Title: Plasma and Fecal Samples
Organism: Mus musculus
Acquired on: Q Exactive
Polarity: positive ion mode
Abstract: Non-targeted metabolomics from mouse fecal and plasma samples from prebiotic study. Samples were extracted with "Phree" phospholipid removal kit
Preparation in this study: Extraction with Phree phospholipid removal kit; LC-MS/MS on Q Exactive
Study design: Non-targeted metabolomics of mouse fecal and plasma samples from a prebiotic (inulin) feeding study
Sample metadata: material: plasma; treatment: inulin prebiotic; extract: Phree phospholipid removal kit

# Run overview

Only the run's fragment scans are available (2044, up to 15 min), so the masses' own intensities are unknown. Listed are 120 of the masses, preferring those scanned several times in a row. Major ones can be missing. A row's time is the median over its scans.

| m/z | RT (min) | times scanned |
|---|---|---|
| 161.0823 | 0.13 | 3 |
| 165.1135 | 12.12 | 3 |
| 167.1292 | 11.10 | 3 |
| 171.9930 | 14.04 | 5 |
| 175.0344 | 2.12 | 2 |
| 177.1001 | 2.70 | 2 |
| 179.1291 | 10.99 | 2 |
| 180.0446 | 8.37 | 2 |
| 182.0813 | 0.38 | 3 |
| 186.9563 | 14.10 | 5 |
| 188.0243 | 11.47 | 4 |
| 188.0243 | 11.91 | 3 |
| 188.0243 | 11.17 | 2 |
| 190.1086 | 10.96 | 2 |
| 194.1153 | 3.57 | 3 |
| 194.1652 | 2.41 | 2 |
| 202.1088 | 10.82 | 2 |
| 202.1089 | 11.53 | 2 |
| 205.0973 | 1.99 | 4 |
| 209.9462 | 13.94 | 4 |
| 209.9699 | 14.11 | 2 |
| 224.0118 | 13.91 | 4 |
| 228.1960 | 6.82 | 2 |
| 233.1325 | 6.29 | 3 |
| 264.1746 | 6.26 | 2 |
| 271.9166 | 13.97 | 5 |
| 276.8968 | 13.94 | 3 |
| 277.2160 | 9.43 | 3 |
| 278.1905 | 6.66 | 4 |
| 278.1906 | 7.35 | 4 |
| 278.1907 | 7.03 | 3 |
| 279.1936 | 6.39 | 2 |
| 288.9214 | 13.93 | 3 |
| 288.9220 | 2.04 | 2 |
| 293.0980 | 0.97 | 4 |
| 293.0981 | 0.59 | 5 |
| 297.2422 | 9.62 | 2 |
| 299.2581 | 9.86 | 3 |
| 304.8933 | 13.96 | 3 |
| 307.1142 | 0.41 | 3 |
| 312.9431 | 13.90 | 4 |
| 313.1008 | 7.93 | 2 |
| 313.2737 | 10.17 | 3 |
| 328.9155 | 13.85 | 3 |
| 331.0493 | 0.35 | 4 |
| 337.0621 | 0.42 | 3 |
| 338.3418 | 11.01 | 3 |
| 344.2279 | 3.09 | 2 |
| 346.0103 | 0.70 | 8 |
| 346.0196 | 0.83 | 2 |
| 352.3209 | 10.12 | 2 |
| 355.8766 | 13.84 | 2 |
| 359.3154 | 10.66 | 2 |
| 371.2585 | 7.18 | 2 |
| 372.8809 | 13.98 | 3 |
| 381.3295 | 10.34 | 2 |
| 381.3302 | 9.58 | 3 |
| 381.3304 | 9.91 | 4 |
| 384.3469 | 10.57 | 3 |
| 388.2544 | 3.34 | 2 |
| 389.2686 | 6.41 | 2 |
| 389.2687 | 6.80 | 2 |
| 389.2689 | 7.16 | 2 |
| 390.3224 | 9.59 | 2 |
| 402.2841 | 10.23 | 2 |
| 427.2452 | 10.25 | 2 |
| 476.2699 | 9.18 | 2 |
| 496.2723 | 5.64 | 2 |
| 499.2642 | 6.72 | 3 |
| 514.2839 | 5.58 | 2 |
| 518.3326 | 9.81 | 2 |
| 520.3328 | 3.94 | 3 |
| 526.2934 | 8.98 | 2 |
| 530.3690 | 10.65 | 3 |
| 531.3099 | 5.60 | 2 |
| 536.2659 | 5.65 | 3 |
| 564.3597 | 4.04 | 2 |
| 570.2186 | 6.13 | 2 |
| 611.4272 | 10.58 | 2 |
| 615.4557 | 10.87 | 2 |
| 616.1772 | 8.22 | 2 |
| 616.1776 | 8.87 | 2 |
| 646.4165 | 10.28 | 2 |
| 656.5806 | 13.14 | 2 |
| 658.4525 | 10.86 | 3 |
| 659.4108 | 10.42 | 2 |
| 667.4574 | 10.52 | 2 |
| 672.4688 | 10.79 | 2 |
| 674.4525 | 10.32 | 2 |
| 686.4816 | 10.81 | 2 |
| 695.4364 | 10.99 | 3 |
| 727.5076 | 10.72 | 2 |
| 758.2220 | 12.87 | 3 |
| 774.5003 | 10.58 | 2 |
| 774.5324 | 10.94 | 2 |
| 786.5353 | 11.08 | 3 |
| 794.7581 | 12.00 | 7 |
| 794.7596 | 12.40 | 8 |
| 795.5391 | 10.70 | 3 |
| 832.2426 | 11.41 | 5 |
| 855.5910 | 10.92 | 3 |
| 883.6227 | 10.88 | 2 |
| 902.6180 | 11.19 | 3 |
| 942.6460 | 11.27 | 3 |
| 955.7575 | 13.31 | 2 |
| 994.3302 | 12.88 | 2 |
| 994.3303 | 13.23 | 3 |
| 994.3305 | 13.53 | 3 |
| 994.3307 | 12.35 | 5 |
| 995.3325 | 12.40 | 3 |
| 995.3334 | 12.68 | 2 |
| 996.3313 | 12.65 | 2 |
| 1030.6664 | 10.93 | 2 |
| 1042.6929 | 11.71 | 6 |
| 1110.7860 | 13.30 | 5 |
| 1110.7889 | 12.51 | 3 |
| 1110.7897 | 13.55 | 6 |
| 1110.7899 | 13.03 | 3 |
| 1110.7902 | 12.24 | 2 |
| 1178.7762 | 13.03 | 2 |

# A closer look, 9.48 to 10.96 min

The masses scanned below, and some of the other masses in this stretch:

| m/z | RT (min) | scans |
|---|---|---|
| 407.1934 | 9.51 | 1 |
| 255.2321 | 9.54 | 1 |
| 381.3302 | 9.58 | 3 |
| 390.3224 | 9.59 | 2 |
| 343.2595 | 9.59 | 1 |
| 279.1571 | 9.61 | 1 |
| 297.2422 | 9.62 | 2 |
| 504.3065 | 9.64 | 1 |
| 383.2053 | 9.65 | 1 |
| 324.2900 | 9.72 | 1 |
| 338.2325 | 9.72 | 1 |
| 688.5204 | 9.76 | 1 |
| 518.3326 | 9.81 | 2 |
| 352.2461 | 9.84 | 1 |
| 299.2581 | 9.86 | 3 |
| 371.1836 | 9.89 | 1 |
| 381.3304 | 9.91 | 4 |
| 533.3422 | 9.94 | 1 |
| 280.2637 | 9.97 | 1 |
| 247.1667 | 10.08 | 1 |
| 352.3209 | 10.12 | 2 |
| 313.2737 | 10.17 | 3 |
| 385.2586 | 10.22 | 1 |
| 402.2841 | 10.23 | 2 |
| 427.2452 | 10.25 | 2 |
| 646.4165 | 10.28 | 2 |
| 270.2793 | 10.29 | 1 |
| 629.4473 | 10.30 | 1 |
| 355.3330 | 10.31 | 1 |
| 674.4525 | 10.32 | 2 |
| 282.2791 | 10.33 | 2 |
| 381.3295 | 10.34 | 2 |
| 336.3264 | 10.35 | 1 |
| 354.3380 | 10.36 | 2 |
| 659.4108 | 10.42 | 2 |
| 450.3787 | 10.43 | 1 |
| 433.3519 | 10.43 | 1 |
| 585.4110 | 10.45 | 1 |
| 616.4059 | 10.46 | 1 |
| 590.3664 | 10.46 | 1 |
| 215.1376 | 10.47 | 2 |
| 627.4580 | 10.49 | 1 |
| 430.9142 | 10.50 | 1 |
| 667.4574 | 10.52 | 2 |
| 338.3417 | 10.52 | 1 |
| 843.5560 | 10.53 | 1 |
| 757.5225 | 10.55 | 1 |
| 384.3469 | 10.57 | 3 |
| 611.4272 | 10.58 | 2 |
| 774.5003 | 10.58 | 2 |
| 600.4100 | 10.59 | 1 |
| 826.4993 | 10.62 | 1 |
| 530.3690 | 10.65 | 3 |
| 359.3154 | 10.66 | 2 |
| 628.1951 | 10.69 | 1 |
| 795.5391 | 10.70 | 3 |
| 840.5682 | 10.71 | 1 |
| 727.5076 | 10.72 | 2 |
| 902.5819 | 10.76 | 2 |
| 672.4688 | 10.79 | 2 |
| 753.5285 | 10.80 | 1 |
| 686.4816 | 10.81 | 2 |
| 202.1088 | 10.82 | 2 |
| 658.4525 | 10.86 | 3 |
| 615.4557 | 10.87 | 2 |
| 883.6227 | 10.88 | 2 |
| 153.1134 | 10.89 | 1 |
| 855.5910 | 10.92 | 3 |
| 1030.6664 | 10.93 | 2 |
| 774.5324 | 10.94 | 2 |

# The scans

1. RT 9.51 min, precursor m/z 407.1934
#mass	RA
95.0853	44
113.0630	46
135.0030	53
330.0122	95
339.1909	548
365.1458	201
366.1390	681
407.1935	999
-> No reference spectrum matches. No formula scored well. Precursor loses C3H6 to 365.1458. Fragments with one fitting formula: 95.0853 C7H11+.

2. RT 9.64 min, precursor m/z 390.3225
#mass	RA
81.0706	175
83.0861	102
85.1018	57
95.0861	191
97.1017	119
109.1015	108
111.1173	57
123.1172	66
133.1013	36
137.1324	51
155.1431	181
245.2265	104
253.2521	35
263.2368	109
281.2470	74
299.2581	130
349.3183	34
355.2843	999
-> Composition C21H44NO5+; not identified further. Estimated probability 1.00.
Assigned peaks: 355.2843 C21H39O4+ (H2O + NH3 lost); 299.2581 C18H35O3+ (C3H9NO2 lost); 281.2470 C18H33O2+; 263.2368 C18H31O+; 245.2265 C18H29+; 155.1431 C10H19O+; 137.1324 C10H17+; 123.1172 C9H15+; 111.1173 C8H15+; 109.1015 C8H13+; 97.1017 C7H13+; 95.0861 C7H11+; 85.1018 C6H13+; 83.0861 C6H11+; 81.0706 C6H9+

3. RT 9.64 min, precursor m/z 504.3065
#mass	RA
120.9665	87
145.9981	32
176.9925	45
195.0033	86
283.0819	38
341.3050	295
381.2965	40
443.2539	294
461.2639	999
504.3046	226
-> [M+Na]+ of LPE 18:0, C23H48NO7P; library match, given at the level the spectrum supports.
Assigned peaks: 504.3046 C23H48NNaO7P+ (precursor); 461.2639 C21H43NaO7P+ (C2H5N lost); 443.2539 C21H41NaO6P+ (C2H7NO lost); 341.3050 C21H41O3+; 195.0033 C3H9NaO6P+; 176.9925 C3H7NaO5P+; 145.9981 C2H6NNaO3P+

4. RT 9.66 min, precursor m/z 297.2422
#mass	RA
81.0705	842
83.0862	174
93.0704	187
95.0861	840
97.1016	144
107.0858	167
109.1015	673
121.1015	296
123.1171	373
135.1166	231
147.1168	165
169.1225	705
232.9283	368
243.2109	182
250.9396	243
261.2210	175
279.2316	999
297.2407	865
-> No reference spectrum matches. No formula scored well. Precursor loses H2O to 279.2316, 2 H2O to 261.2210, 3 H2O to 243.2109. Fragments with one fitting formula: 169.1225 C10H17O2+, 135.1166 C10H15+, 123.1171 C9H15+, 121.1015 C9H13+, 109.1015 C8H13+, 107.0858 C8H11+, 97.1016 C7H13+, 95.0861 C7H11+, 93.0704 C7H9+, 83.0862 C6H11+.

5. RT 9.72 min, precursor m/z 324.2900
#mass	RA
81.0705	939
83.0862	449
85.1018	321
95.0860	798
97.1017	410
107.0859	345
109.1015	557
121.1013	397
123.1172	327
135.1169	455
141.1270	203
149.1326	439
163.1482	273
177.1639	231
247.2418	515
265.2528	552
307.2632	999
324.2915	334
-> Composition C20H38NO2+; not identified further. Estimated probability 1.00.
Assigned peaks: 324.2915 C20H38NO2+ (precursor); 307.2632 C20H35O2+ (NH3 lost); 265.2528 C18H33O+ (C2H5NO lost); 247.2418 C18H31+ (C2H7NO2 lost); 177.1639 C13H21+; 163.1482 C12H19+; 149.1326 C11H17+; 141.1270 C9H17O+; 135.1169 C10H15+; 123.1172 C9H15+; 121.1013 C9H13+; 109.1015 C8H13+; 107.0859 C8H11+; 97.1017 C7H13+; 95.0860 C7H11+; 85.1018 C6H13+; 83.0862 C6H11+; 81.0705 C6H9+

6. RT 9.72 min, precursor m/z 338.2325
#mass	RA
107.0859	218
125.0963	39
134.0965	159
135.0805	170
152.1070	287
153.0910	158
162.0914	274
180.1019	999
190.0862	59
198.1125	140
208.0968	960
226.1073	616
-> Composition C19H32NO4+; not identified further. Estimated probability 1.00.
Assigned peaks: 226.1073 C11H16NO4+; 208.0968 C11H14NO3+; 198.1125 C10H16NO3+; 180.1019 C10H14NO2+; 162.0914 C10H12NO+; 153.0910 C9H13O2+; 152.1070 C9H14NO+; 135.0805 C9H11O+; 134.0965 C9H12N+; 107.0859 C8H11+

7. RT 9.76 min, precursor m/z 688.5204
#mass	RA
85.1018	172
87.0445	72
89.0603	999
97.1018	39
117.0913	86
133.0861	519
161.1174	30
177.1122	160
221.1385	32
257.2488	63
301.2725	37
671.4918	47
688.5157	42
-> Level 3: related to the [M+NH4]+ ion of Polidocanol, CCCCCCCCCCCCOCCOCCOCCOCCOCCOCCOCCOCCOCCO, with +C4H8O2 (+88.0524 Da). (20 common, 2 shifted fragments) Formula C34H70O12, [M+NH4]+. The scaffold is a hypothesis.
Assigned peaks: 688.5157 C34H74NO12+ (precursor); 221.1385 C10H21O5+; 177.1122 C8H17O4+; 161.1174 C8H17O3+; 133.0861 C6H13O3+; 117.0913 C6H13O2+; 97.1018 C7H13+; 89.0603 C4H9O2+; 87.0445 C4H7O2+; 85.1018 C6H13+

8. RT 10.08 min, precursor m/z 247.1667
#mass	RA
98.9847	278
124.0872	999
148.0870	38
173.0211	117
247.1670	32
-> Tentative composition C12H19N6+. Estimated probability 0.81. Class: Diazines.
Assigned peaks: 247.1670 C12H19N6+ (precursor); 124.0872 C6H10N3+

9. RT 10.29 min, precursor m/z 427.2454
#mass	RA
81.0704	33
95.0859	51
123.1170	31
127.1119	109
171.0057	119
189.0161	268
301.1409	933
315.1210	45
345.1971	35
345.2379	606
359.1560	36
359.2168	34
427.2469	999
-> Likely formula C24H36O5 ([M+Na]+, ion C24H36NaO5+). Estimated probability 0.83.
Assigned peaks: 427.2469 C24H36NaO5+ (precursor); 315.1210 C16H20NaO5+; 301.1409 C16H22NaO4+; 189.0161 C8H6NaO4+; 127.1119 C8H15O+; 95.0859 C7H11+
Possible structures for C24H36O5 [M+Na]+ (probability): 2-O-octanoyl 1-O-octyl benzene-1,2-dicarboxylate, CCCCCCCCOC(=O)c1ccccc1C(=O)OC(=O)CCCCCCC (0.11); CCCCC(CC)COC(=O)c1ccccc1C(=O)OCC(CC)CCC(C)=O (in silico) (0.06); something else (0.83)

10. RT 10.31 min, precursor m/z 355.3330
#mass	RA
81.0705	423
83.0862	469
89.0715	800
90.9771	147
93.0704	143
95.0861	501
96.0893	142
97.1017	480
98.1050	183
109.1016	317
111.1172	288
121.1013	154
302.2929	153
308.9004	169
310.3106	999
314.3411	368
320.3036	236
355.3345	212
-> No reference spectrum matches. Tentative formulas, best first: C21H43N2O2+, score 0.19. Precursor loses CH3NO to 310.3106. Fragments with one fitting formula: 121.1013 C9H13+, 111.1172 C8H15+, 109.1016 C8H13+, 97.1017 C7H13+, 95.0861 C7H11+, 93.0704 C7H9+, 89.0715 C3H9N2O+, 81.0705 C6H9+.

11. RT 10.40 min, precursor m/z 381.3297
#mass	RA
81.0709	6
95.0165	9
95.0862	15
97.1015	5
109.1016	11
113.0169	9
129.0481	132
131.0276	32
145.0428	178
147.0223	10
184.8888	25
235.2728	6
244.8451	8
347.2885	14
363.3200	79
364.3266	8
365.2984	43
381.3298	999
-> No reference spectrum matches. No formula scored well. Precursor loses H2O to 363.3200. Fragments with one fitting formula: 109.1016 C8H13+, 95.0862 C7H11+.

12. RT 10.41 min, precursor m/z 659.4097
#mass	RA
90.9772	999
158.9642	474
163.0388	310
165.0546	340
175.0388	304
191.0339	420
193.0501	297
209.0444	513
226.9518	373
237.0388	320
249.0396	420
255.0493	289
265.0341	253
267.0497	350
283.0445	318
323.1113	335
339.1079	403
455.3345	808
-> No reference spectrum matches. No formula scored well.

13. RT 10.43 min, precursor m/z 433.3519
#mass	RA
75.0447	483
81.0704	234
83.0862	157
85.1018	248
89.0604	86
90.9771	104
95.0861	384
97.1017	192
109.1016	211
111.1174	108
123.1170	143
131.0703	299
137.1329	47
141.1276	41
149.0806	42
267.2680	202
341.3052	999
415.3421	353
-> Tentatively 3-(2,3-Dihydroxypropoxy)-2-hydroxypropyl stearate, CCCCCCCCCCCCCCCCCC(=O)OCC(O)COCC(O)CO or a related isomer (C24H48O6, [M+H]+). Estimated probability 0.53. Class: Glycerolipids.
Assigned peaks: 415.3421 C24H47O5+ (H2O lost); 341.3052 C21H41O3+ (C3H8O3 lost); 267.2680 C18H35O+; 149.0806 C6H13O4+; 141.1276 C9H17O+; 137.1329 C10H17+; 131.0703 C6H11O3+; 123.1170 C9H15+; 111.1174 C8H15+; 109.1016 C8H13+; 97.1017 C7H13+; 95.0861 C7H11+; 85.1018 C6H13+; 83.0862 C6H11+; 81.0704 C6H9+; 75.0447 C3H7O2+

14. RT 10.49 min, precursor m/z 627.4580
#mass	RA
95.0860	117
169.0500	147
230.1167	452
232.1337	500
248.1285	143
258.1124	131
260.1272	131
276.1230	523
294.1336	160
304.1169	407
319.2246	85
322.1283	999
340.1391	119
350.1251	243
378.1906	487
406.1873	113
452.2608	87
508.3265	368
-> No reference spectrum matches. No formula scored well. Fragments with one fitting formula: 169.0500 C8H9O4+, 95.0860 C7H11+.

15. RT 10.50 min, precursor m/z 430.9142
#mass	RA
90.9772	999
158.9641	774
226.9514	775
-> Likely salt cluster ion. Estimated probability 0.84.

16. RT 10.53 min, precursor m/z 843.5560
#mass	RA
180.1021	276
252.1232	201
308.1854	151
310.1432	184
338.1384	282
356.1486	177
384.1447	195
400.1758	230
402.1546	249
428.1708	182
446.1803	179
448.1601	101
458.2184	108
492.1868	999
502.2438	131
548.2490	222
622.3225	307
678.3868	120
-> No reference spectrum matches. No formula scored well.

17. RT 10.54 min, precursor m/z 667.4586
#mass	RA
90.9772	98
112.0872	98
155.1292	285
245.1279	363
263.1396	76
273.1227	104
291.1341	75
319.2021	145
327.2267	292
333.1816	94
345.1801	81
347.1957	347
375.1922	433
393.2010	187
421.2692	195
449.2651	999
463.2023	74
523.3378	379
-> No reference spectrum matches. No formula scored well. Fragments with one fitting formula: 155.1292 C7H15N4+, 112.0872 C5H10N3+.

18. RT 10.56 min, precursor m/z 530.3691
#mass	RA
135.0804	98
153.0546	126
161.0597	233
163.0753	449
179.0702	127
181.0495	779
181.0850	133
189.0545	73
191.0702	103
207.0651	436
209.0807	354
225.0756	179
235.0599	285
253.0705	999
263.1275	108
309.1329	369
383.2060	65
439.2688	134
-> Likely formula C28H48O8 ([M+NH4]+, ion C28H52NO8+). Estimated probability 0.88.
Assigned peaks: 263.1275 C15H19O4+; 253.0705 C12H13O6+; 235.0599 C12H11O5+; 225.0756 C11H13O5+; 209.0807 C11H13O4+; 207.0651 C11H11O4+; 191.0702 C11H11O3+; 189.0545 C11H9O3+; 181.0495 C9H9O4+; 179.0702 C10H11O3+; 163.0753 C10H11O2+; 161.0597 C10H9O2+; 153.0546 C8H9O3+; 135.0804 C9H11O+

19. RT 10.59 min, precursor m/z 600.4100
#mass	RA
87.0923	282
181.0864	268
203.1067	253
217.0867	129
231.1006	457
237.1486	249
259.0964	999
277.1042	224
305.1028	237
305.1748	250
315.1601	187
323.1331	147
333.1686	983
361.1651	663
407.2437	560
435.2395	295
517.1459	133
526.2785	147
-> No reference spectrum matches. No formula scored well. Fragments with one fitting formula: 87.0923 C4H11N2+.

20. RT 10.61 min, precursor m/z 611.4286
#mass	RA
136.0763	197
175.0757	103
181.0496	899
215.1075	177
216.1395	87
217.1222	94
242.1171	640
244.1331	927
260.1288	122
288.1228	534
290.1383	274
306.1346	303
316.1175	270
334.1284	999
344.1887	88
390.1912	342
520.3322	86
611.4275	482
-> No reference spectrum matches. No formula scored well. Fragments with one fitting formula: 136.0763 C8H10NO+.

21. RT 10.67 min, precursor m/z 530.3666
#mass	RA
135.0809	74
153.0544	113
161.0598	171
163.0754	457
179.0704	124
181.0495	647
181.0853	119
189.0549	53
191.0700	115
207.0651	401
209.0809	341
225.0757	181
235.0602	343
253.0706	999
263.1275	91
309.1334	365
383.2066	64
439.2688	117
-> Likely formula C28H48O8 ([M+NH4]+, ion C28H52NO8+). Estimated probability 0.88.
Assigned peaks: 263.1275 C15H19O4+; 253.0706 C12H13O6+; 235.0602 C12H11O5+; 225.0757 C11H13O5+; 209.0809 C11H13O4+; 207.0651 C11H11O4+; 191.0700 C11H11O3+; 189.0549 C11H9O3+; 181.0853 C10H13O3+; 181.0495 C9H9O4+; 179.0704 C10H11O3+; 163.0754 C10H11O2+; 161.0598 C10H9O2+; 153.0544 C8H9O3+; 135.0809 C9H11O+

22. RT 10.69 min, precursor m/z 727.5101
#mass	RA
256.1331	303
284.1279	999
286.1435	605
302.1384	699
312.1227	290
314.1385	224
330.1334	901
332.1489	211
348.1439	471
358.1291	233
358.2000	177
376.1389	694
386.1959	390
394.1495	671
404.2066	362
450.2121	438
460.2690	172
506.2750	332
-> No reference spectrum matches. Tentative formulas, best first: C39H71N2O10+, score 0.40.

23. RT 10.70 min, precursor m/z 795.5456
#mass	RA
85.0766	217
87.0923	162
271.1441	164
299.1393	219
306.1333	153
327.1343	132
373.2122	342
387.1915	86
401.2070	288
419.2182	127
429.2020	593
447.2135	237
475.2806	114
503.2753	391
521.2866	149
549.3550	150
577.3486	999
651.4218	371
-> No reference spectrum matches. No formula scored well. Fragments with one fitting formula: 87.0923 C4H11N2+, 85.0766 C4H9N2+.

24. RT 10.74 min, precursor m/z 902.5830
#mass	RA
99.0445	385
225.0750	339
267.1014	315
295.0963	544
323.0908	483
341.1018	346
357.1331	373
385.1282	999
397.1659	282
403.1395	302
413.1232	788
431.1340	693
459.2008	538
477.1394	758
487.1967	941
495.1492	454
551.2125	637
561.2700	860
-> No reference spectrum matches. No formula scored well. Fragments with one fitting formula: 99.0445 C5H7O2+.

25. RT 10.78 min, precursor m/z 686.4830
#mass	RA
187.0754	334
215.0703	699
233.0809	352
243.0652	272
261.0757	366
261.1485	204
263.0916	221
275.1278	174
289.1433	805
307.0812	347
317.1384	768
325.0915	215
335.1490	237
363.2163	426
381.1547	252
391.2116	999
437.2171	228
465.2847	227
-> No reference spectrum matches. Tentative formulas, best first: C37H68NO10+, score 0.29.

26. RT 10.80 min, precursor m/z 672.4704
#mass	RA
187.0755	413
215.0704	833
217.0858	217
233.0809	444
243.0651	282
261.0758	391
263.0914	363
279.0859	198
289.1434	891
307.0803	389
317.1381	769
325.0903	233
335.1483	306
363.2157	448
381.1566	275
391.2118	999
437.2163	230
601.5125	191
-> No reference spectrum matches. No formula scored well.

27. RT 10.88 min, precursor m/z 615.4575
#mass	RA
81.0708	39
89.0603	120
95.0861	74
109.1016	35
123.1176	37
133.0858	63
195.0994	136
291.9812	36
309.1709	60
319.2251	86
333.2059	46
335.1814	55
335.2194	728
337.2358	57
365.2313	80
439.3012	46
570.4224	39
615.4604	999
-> Likely formula C36H64O6 ([M+Na]+, ion C36H64NaO6+). A better scan would help confirm this. Estimated probability 0.83.
Assigned peaks: 615.4604 C36H64NaO6+ (precursor); 365.2313 C19H34NaO5+; 337.2358 C18H34NaO4+; 335.2194 C18H32NaO4+; 333.2059 C20H29O4+; 319.2251 C18H32NaO3+; 309.1709 C17H25O5+; 195.0994 C9H16NaO3+; 123.1176 C9H15+; 109.1016 C8H13+; 95.0861 C7H11+; 81.0708 C6H9+

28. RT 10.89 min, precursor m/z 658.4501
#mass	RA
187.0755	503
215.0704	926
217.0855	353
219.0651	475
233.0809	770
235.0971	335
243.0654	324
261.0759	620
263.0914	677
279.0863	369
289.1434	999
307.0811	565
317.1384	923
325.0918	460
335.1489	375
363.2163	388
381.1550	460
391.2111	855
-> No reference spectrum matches. No formula scored well.

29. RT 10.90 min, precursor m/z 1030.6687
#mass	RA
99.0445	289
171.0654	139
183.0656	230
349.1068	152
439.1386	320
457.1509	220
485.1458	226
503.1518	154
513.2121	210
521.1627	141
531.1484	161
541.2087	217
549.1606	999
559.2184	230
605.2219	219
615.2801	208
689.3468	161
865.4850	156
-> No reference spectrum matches. No formula scored well. Fragments with one fitting formula: 171.0654 C8H11O4+, 99.0445 C5H7O2+.

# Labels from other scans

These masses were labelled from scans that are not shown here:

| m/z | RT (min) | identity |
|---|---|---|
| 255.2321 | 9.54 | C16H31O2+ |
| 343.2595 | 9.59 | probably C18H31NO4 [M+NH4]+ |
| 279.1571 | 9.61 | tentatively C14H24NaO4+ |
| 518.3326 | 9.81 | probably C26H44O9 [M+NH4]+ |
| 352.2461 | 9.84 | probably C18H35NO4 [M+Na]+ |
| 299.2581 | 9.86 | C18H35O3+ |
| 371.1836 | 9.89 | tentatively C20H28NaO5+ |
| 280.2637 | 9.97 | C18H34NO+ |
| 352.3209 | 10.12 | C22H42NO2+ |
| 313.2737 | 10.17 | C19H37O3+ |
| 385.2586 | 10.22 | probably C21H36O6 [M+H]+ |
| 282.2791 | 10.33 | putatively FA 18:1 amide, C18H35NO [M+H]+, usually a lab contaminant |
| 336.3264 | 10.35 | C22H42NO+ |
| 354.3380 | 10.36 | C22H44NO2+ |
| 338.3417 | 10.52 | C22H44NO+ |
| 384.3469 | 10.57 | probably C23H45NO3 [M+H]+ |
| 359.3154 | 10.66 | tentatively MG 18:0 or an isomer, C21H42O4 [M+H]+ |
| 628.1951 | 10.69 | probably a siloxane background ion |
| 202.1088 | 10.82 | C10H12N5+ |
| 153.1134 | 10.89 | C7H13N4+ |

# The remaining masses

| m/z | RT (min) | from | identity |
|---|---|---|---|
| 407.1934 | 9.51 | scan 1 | unassigned |
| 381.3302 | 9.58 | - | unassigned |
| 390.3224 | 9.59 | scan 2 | C21H44NO5+ |
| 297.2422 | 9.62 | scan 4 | unassigned |
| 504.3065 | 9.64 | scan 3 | putatively LPE 18:0, C23H48NO7P [M+Na]+ |
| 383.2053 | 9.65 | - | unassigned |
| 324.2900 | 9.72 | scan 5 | C20H38NO2+ |
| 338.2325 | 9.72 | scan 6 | C19H32NO4+ |
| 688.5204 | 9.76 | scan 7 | probably C34H70O12 [M+NH4]+ |
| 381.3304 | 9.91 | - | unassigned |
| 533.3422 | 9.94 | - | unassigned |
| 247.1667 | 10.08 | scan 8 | tentatively C12H19N6+ |
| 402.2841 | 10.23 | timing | probably [M+NH4]+ of the molecule that gives 385.2586 (C21H36O6) |
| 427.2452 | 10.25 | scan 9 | probably C24H36O5 [M+Na]+ |
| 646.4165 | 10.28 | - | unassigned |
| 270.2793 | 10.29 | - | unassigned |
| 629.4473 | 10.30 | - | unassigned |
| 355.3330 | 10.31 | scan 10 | unassigned |
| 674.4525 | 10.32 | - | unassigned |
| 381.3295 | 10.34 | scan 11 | unassigned |
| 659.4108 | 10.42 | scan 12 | unassigned |
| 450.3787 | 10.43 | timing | probably [M+NH4]+ of the molecule that gives 433.3519 (C24H48O6), usually a lab contaminant |
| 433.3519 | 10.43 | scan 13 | tentatively 3-(2,3-Dihydroxypropoxy)-2-hydroxypropyl stearate or an isomer, C24H48O6 [M+H]+, usually a lab contaminant |
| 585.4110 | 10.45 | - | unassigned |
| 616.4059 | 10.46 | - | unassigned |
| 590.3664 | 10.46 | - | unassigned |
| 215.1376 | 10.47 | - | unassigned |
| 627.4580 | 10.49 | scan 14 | unassigned |
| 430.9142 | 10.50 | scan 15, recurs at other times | probably a salt cluster ion (perhaps background, or a peak's tail) |
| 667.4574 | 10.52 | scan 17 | unassigned |
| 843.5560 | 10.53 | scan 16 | unassigned |
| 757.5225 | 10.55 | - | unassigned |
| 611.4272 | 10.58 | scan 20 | unassigned |
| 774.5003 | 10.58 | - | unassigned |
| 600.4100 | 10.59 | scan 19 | unassigned |
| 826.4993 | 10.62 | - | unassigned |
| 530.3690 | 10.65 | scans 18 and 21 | probably C28H48O8 [M+NH4]+ |
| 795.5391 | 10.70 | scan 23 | unassigned |
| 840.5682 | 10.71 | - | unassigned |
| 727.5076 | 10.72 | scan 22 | unassigned |
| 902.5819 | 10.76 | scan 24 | unassigned |
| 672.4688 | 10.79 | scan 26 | unassigned |
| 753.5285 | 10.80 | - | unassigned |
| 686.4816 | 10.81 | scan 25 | unassigned |
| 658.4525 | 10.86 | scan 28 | unassigned |
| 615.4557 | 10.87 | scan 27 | probably C36H64O6 [M+Na]+ |
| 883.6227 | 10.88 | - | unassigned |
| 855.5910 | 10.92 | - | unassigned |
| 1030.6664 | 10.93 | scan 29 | unassigned |
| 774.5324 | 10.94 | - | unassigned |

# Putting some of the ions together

- At 10.22 min, 2 masses probably come from one molecule, C21H36O6: 385.2586 [M+H]+ and 402.2841 [M+NH4]+.
- At 10.43 min, 2 masses probably come from one molecule, tentatively 3-(2,3-Dihydroxypropoxy)-2-hydroxypropyl stearate or an isomer (C24H48O6), usually a lab contaminant: 433.3519 [M+H]+ and 450.3787 [M+NH4]+.